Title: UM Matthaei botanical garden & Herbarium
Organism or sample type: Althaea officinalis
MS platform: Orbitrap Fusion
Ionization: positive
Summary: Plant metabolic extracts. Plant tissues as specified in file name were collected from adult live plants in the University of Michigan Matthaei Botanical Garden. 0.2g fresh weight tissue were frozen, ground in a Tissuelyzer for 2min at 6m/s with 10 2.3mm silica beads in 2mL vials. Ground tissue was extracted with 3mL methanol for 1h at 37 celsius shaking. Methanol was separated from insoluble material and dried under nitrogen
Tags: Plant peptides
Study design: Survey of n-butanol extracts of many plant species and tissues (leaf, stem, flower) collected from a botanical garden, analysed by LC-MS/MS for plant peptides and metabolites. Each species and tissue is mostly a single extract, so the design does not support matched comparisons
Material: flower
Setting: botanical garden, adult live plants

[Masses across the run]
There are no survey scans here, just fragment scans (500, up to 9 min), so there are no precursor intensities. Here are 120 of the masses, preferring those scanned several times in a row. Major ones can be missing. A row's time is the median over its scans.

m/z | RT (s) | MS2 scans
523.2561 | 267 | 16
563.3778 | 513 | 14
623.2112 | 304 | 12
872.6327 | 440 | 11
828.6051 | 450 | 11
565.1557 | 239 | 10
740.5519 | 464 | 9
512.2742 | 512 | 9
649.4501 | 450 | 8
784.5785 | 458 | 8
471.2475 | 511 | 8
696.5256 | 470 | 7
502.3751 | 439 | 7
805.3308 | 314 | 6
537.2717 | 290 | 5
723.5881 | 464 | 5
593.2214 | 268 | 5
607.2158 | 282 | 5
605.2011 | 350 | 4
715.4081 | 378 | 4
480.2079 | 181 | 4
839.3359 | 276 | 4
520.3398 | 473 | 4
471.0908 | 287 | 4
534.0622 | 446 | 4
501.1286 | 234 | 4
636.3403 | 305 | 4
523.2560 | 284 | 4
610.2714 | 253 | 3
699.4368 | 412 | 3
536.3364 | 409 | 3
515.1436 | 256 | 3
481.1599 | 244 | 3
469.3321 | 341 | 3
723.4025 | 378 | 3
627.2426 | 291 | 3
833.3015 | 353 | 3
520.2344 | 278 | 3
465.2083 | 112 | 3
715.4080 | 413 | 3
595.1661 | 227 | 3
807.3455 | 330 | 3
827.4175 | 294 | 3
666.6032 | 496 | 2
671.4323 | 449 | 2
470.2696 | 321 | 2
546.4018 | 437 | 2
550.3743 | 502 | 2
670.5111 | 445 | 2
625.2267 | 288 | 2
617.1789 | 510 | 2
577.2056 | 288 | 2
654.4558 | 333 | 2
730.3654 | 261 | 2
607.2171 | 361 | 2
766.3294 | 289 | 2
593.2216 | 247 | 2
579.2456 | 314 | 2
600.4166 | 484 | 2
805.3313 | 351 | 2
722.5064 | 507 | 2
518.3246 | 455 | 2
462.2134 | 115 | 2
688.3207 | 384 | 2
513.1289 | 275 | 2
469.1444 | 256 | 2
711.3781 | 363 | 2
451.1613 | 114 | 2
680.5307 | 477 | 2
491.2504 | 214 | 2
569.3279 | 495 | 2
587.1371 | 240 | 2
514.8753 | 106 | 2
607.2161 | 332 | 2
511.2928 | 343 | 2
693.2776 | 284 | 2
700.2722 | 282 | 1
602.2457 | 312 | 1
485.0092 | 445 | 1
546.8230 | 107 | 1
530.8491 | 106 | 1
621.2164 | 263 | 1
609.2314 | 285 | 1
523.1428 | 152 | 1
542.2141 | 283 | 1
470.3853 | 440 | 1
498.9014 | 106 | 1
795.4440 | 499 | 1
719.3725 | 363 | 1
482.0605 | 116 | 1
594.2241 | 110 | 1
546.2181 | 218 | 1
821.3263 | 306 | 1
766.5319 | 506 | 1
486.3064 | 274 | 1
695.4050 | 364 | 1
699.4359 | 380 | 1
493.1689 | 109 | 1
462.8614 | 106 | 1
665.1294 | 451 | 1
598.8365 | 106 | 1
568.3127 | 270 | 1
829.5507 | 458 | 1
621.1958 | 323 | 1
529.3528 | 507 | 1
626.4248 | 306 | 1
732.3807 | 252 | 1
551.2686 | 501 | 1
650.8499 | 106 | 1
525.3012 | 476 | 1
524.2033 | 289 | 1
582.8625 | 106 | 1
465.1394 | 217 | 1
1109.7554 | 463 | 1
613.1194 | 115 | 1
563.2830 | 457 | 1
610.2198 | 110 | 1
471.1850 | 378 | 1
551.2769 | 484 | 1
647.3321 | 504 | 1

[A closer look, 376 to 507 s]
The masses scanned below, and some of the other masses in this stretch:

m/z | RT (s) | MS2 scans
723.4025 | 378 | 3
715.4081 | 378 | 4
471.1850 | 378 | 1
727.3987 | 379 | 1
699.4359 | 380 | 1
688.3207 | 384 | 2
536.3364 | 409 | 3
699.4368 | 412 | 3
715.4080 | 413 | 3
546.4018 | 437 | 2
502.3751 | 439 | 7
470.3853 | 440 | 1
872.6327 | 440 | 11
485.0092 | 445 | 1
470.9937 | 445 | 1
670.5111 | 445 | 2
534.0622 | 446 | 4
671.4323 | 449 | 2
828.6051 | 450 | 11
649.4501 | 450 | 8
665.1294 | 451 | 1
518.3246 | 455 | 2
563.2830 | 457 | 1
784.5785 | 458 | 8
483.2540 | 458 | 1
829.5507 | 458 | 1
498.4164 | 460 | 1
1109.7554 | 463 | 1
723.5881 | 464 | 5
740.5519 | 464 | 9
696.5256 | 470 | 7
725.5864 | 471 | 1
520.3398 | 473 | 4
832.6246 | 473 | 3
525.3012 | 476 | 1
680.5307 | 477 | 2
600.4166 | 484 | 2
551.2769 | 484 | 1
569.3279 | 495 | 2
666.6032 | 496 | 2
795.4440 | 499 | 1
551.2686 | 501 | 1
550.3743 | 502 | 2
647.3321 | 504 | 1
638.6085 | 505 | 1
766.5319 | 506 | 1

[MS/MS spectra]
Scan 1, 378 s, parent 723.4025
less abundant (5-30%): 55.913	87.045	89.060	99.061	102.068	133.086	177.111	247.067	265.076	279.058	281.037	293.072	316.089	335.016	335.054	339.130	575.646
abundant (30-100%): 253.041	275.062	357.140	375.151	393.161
Low-mass fragments fit 133.086 C6H13O3+, 89.060 C4H9O2+, 87.045 C4H7O2+. Often a marker: 89.060 (polyethylene glycol unit); isomers are possible. No formula scored well. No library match.

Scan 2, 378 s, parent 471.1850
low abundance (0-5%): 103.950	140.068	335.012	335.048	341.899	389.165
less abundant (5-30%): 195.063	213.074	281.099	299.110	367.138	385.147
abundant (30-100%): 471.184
[M+Na]+ of C20H32O11, probably CC(O)CC(=O)OC(C)CC(=O)OC(C)CC(=O)OC(C)CC(=O)OC(C)CC(=O)O. Class: Carboxylic acids and derivatives.
Peaks: 471.184: precursor; 385.147: C16H26NaO9+ loss of C4H6O2; 299.110: C12H20NaO7+; 281.099: C12H18NaO6+; 213.074: C8H14NaO5+; 195.063: C8H12NaO4+
Structure candidates for C20H32O11 [M+Na]+, most likely first: 0.77 CC(O)CC(=O)OC(C)CC(=O)OC(C)CC(=O)OC(C)CC(=O)OC(C)CC(=O)O; 0.23 other

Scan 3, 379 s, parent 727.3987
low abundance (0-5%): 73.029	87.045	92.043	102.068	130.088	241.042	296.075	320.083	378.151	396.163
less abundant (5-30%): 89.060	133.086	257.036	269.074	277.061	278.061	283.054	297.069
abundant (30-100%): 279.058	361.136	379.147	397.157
Low-mass fragments fit 133.086 C6H13O3+, 89.060 C4H9O2+. No formula scored well. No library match.

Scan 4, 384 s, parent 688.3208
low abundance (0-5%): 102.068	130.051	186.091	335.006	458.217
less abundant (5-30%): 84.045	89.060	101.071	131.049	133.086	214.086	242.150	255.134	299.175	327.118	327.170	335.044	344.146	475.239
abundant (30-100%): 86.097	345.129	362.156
Low-mass fragments fit 101.071 C4H9N2O+, 89.060 C4H9O2+, 86.097 C5H12N+, 84.045 C4H6NO+. Often a marker: 86.097 (leucine or isoleucine immonium); isomers are possible. No formula scored well. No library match.

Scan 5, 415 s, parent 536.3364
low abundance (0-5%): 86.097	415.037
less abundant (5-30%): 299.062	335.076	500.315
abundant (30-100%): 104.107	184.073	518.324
A weak lead: LPC 18:2;O, C26H50NO8P, [M+H]+.
Peaks: 518.324: C26H49NO7P+ loss of H2O; 500.315: C26H47NO6P+ loss of 2 H2O; 184.073: C5H15NO4P+; 104.107: C5H14NO+; 86.097: C5H12N+

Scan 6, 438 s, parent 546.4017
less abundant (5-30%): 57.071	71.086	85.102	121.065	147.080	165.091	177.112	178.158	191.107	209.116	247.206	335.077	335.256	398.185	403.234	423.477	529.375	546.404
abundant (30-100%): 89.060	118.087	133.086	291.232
Ion formula probably C29H56NO8+. This scan alone may not settle the call.
Peaks: 546.404: precursor; 529.375: C29H53O8+ loss of NH3; 403.234: C20H35O8+; 291.232: C19H31O2+; 247.206: C17H27O+; 209.116: C12H17O3+; 191.107: C12H15O2+; 165.091: C10H13O2+; 147.080: C10H11O+; 121.065: C8H9O+; 85.102: C6H13+; 71.086: C5H11+; 57.071: C4H9+

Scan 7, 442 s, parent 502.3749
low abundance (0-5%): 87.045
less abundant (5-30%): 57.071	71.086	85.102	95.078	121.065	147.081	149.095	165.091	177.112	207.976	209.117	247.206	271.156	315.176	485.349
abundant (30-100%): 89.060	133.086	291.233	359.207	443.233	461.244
The ion is C27H52NO7+. Class: Benzene and substituted derivatives.
Peaks: 485.349: C27H49O7+ loss of NH3; 359.207: C18H31O7+; 247.206: C17H27O+; 209.117: C12H17O3+; 165.091: C10H13O2+; 149.095: C10H13O+; 147.081: C10H11O+; 121.065: C8H9O+; 87.045: C4H7O2+; 85.102: C6H13+; 71.086: C5H11+; 57.071: C4H9+

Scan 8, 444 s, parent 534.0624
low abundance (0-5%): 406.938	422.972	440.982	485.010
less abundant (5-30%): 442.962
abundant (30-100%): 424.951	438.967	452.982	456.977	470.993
Likely inorganic or metal-containing ion.

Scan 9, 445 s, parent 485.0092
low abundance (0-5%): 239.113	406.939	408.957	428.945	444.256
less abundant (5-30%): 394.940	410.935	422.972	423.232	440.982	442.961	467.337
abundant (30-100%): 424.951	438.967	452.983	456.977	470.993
Likely inorganic or metal-containing ion.

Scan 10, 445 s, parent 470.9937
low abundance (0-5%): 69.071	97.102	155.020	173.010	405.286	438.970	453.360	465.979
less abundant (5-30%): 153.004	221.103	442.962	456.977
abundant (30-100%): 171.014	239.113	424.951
Mass differences fit C2H4 to 442.962, C2H6O to 424.951. No formula scored well. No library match.

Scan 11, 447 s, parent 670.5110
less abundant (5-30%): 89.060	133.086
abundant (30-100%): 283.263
Tentatively CCCCCCCCCCCCCCCC(=O)OCCOCCOCCOCCOCCOCCOCCOCCOCCO or a related isomer (C34H68O11, [M+NH4]+). Class: Fatty Acyls.
Peaks: 283.263: C18H35O2+; 133.086: C6H13O3+; 89.060: C4H9O2+

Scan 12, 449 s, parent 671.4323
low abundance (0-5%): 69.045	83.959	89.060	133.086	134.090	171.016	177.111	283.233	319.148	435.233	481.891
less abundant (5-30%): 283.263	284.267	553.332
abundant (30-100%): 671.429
Low-mass fragments fit 89.060 C4H9O2+, 69.045 C3H5N2+. Often a marker: 89.060 (polyethylene glycol unit); isomers are possible. No formula scored well. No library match.

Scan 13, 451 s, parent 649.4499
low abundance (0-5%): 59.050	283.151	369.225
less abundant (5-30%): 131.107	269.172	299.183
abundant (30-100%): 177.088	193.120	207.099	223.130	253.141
Low-mass fragments fit 131.107 C7H15O2+. Formula candidates: C32H66NaO11+, score 0.18. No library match.

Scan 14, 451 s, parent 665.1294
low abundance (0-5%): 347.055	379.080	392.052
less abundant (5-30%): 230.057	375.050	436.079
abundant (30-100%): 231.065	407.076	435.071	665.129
Formula candidates: C36H25O13+, score 0.41. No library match.

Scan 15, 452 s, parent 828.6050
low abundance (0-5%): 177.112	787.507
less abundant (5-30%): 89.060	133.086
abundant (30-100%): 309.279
Tentatively CCCCCCCCC=CCCCCCCCC(=O)OCCOCCOCCOCCOCCOCCOCCOCCOCCOCCOCCOCCO or a related isomer (C42H82O14, [M+NH4]+).
Peaks: 309.279: C20H37O2+; 177.112: C8H17O4+; 133.086: C6H13O3+; 89.060: C4H9O2+

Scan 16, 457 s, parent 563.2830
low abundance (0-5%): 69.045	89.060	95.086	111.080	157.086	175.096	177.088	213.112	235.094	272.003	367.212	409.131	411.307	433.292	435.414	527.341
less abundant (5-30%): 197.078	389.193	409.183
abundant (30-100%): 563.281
Ion formula probably C28H44NaO10+.
Peaks: 563.281: precursor; 433.292: C24H42NaO5+; 409.183: C19H30NaO8+; 389.193: C20H30NaO6+; 367.212: C20H31O6+; 235.094: C11H16NaO4+; 213.112: C11H17O4+; 197.078: C8H14NaO4+; 175.096: C8H15O4+; 157.086: C8H13O3+; 111.080: C7H11O+; 95.086: C7H11+; 89.060: C4H9O2+

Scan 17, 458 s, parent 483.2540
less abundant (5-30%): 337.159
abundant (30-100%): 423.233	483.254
Mass differences fit C2H4O2 to 423.233. Formula candidates: C32H35O4+, score 0.60; C20H39N2O11+, score 0.36. The first would be C32H34O4 as [M+H]+. Under C32H35O4+: fragments: 423.233 C30H31O2+, 337.159 C25H21O+. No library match.

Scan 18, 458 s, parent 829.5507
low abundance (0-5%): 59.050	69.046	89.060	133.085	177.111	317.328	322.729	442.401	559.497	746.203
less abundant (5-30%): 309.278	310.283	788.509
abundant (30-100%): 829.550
Low-mass fragments fit 89.060 C4H9O2+, 69.046 C3H5N2+, 59.050 C3H7O+. Often a marker: 89.060 (polyethylene glycol unit); isomers are possible. No formula scored well. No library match.

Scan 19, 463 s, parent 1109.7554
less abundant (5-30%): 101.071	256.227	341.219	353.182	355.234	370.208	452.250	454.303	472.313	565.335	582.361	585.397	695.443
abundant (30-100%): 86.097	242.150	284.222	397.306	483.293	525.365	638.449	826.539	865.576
Tentatively Cichofactin A, CCCCCCCC(O)CC(=O)NC(CC(C)C)C(=O)NC(CC(C)C)C(=O)NC(CCC(N)=O)C(=O)NC(CC(C)C)C(=O)NC(CCC(N)=O)C(=O)NC(C(=O)NC(CC(C)C)C(=O)NC(CC(C)C)C(=O)O)C(C)C or a related isomer (C55H100N10O13, [M+H]+). Class: Carboxylic acids and derivatives.
Peaks: 284.222: C16H30NO3+; 256.227: C15H30NO2+; 242.150: C11H20N3O3+; 101.071: C4H9N2O+; 86.097: C5H12N+
Structure candidates for C55H100N10O13 [M+H]+, most likely first: 0.41 Cichofactin A, CCCCCCCC(O)CC(=O)NC(CC(C)C)C(=O)NC(CC(C)C)C(=O)NC(CCC(N)=O)C(=O)NC(CC(C)C)C(=O)NC(CCC(N)=O)C(=O)NC(C(=O)NC(CC(C)C)C(=O)NC(CC(C)C)C(=O)O)C(C)C; 0.03 CCCCCCCCC(O)C(=O)NC(CC(C)C)C(=O)NC(CC(C)C)C(=O)NC(CCC(N)=O)C(=O)NC(CC(C)C)C(=O)NC(CCC(N)=O)C(=O)NC(C(=O)NC(CC(C)C)C(=O)NC(CC(C)C)C(=O)O)C(C)C (in silico); 0.56 other

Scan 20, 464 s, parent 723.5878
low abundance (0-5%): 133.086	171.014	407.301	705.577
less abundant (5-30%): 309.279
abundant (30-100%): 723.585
Mass differences fit H2O to 705.577. Formula candidates: C40H84O8P+, score 0.66. The first would be C40H83O8P as [M+H]+. Under C40H84O8P+: assigned ions: 705.577 C40H82O7P+, 309.279 C20H37O2+. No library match.

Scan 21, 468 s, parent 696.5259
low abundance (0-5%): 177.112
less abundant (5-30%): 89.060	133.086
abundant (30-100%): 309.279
Tentatively CCCCCCCCC=CCCCCCCCC(=O)OCCOCCOCCOCCOCCOCCOCCOCCOCCO or a related isomer (C36H70O11, [M+NH4]+). Class: Fatty Acyls.
Peaks: 309.279: C20H37O2+; 133.086: C6H13O3+; 89.060: C4H9O2+

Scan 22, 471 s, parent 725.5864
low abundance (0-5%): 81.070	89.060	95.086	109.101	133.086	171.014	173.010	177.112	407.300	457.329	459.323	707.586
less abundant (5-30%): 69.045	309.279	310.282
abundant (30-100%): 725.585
Low-mass fragments fit 133.086 C6H13O3+, 89.060 C4H9O2+, 69.045 C3H5N2+. Often a marker: 133.086 (polyethylene glycol unit), 89.060 (polyethylene glycol unit); isomers are possible. No formula scored well. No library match.

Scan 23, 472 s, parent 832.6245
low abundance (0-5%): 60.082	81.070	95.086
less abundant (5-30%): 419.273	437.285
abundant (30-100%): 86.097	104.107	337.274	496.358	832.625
Low-mass fragments fit 104.107 C5H14NO+, 86.097 C5H12N+. Often a marker: 104.107 (choline); isomers are possible. No formula scored well. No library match.

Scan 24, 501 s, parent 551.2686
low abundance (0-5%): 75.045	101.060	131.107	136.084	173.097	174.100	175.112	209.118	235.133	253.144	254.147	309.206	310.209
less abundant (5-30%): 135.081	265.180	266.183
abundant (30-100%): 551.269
Low-mass fragments fit 135.081 C9H11O+, 131.107 C7H15O2+. No formula scored well. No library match.

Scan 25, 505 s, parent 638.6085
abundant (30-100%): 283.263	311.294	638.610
Ion formula probably C40H80NO4+.
Peaks: 638.610: precursor; 311.294: C20H39O2+; 283.263: C18H35O2+

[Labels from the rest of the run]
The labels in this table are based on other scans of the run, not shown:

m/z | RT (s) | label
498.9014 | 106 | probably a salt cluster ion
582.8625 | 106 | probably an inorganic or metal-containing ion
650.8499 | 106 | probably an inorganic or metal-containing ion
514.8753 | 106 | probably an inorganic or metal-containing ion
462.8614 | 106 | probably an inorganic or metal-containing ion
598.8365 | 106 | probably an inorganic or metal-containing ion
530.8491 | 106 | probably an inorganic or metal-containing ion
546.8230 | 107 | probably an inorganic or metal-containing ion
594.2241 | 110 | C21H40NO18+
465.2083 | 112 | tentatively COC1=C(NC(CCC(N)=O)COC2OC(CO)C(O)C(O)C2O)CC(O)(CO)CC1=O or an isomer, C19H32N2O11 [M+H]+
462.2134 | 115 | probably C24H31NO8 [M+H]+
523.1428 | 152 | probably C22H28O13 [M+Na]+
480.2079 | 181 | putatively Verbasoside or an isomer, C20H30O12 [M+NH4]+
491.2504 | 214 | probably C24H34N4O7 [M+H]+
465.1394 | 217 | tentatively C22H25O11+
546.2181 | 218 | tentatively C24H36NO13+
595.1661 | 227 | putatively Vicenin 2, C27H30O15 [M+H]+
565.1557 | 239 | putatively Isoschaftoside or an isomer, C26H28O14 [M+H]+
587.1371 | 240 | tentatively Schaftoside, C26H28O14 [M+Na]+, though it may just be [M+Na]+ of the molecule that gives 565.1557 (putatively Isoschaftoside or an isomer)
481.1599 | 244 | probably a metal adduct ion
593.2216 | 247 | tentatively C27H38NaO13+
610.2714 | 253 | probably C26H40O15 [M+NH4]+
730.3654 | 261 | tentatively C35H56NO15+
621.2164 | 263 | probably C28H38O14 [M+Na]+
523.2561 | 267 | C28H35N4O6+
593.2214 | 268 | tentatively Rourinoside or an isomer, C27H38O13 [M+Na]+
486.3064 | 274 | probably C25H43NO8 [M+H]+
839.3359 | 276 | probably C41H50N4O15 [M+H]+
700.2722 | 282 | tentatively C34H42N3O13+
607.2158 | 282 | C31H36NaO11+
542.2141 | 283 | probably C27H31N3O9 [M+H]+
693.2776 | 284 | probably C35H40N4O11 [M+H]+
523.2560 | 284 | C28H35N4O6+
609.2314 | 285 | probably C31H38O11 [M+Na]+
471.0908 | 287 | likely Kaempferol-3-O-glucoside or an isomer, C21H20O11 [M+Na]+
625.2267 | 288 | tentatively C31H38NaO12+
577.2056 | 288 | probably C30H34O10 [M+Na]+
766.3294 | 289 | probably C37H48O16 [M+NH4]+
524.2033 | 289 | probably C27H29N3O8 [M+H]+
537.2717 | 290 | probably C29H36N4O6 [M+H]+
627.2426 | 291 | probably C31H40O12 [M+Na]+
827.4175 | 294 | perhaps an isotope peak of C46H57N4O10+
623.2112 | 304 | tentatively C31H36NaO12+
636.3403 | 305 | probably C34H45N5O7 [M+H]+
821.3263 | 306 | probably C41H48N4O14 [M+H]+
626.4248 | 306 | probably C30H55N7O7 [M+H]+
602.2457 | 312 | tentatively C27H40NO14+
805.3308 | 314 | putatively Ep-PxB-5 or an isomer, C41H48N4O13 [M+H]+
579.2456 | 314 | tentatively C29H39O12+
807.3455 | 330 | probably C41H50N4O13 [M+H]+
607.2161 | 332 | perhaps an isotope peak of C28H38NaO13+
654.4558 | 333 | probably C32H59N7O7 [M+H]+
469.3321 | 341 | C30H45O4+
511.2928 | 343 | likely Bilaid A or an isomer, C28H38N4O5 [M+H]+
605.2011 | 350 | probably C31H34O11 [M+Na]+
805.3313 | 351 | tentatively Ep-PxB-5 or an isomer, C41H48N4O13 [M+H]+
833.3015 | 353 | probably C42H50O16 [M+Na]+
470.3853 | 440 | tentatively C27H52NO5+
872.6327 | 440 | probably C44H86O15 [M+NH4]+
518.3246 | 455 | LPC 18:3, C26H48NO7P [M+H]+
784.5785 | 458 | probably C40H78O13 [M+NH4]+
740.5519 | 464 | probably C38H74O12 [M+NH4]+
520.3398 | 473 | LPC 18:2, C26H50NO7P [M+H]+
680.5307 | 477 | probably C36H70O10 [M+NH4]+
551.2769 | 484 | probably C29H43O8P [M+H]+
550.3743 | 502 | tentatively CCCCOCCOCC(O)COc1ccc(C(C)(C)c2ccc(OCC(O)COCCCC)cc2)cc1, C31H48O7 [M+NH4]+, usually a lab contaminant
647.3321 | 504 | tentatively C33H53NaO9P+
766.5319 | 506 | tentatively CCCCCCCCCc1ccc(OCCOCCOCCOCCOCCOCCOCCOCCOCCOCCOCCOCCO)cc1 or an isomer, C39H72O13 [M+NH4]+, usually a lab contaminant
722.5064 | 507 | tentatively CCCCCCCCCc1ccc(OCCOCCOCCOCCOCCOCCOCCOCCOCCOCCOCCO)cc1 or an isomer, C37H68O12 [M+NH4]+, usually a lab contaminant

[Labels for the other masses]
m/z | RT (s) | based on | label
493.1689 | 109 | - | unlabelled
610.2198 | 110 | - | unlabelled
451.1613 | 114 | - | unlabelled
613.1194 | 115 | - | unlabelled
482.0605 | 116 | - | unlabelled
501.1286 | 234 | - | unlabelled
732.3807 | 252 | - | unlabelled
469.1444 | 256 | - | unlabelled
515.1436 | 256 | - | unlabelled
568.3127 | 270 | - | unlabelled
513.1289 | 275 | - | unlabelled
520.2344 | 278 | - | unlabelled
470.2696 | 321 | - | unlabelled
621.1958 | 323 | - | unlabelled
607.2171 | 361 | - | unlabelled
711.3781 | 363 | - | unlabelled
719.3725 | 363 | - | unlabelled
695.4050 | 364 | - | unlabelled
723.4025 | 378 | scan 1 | unlabelled
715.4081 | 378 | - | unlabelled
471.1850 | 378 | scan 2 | likely CC(O)CC(=O)OC(C)CC(=O)OC(C)CC(=O)OC(C)CC(=O)OC(C)CC(=O)O, C20H32O11 [M+Na]+
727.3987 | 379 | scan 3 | unlabelled
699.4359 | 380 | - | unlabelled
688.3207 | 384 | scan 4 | unlabelled
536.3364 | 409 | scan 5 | tentatively LPC 18:2;O, C26H50NO8P [M+H]+
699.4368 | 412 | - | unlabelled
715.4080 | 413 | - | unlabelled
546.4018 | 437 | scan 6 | tentatively C29H56NO8+
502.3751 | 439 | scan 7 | C27H52NO7+
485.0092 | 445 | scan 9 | probably an inorganic or metal-containing ion
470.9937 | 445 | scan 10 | unlabelled
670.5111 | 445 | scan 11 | tentatively CCCCCCCCCCCCCCCC(=O)OCCOCCOCCOCCOCCOCCOCCOCCOCCO or an isomer, C34H68O11 [M+NH4]+, usually a lab contaminant
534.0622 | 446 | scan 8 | probably an inorganic or metal-containing ion
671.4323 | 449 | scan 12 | unlabelled
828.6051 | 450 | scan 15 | tentatively CCCCCCCCC=CCCCCCCCC(=O)OCCOCCOCCOCCOCCOCCOCCOCCOCCOCCOCCOCCO or an isomer, C42H82O14 [M+NH4]+, usually a lab contaminant
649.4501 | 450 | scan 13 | unlabelled
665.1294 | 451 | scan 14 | unlabelled
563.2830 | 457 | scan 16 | tentatively C28H44NaO10+
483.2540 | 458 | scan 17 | unlabelled
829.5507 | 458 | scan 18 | unlabelled
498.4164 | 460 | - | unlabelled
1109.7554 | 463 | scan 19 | tentatively Cichofactin A or an isomer, C55H100N10O13 [M+H]+
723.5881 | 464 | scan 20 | unlabelled
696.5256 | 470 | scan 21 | tentatively CCCCCCCCC=CCCCCCCCC(=O)OCCOCCOCCOCCOCCOCCOCCOCCOCCO or an isomer, C36H70O11 [M+NH4]+, usually a lab contaminant
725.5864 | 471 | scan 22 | unlabelled
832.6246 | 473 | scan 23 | unlabelled
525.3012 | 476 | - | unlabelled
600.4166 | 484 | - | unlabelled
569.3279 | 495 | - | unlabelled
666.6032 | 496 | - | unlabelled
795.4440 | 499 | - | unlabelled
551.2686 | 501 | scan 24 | unlabelled
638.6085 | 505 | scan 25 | tentatively C40H80NO4+
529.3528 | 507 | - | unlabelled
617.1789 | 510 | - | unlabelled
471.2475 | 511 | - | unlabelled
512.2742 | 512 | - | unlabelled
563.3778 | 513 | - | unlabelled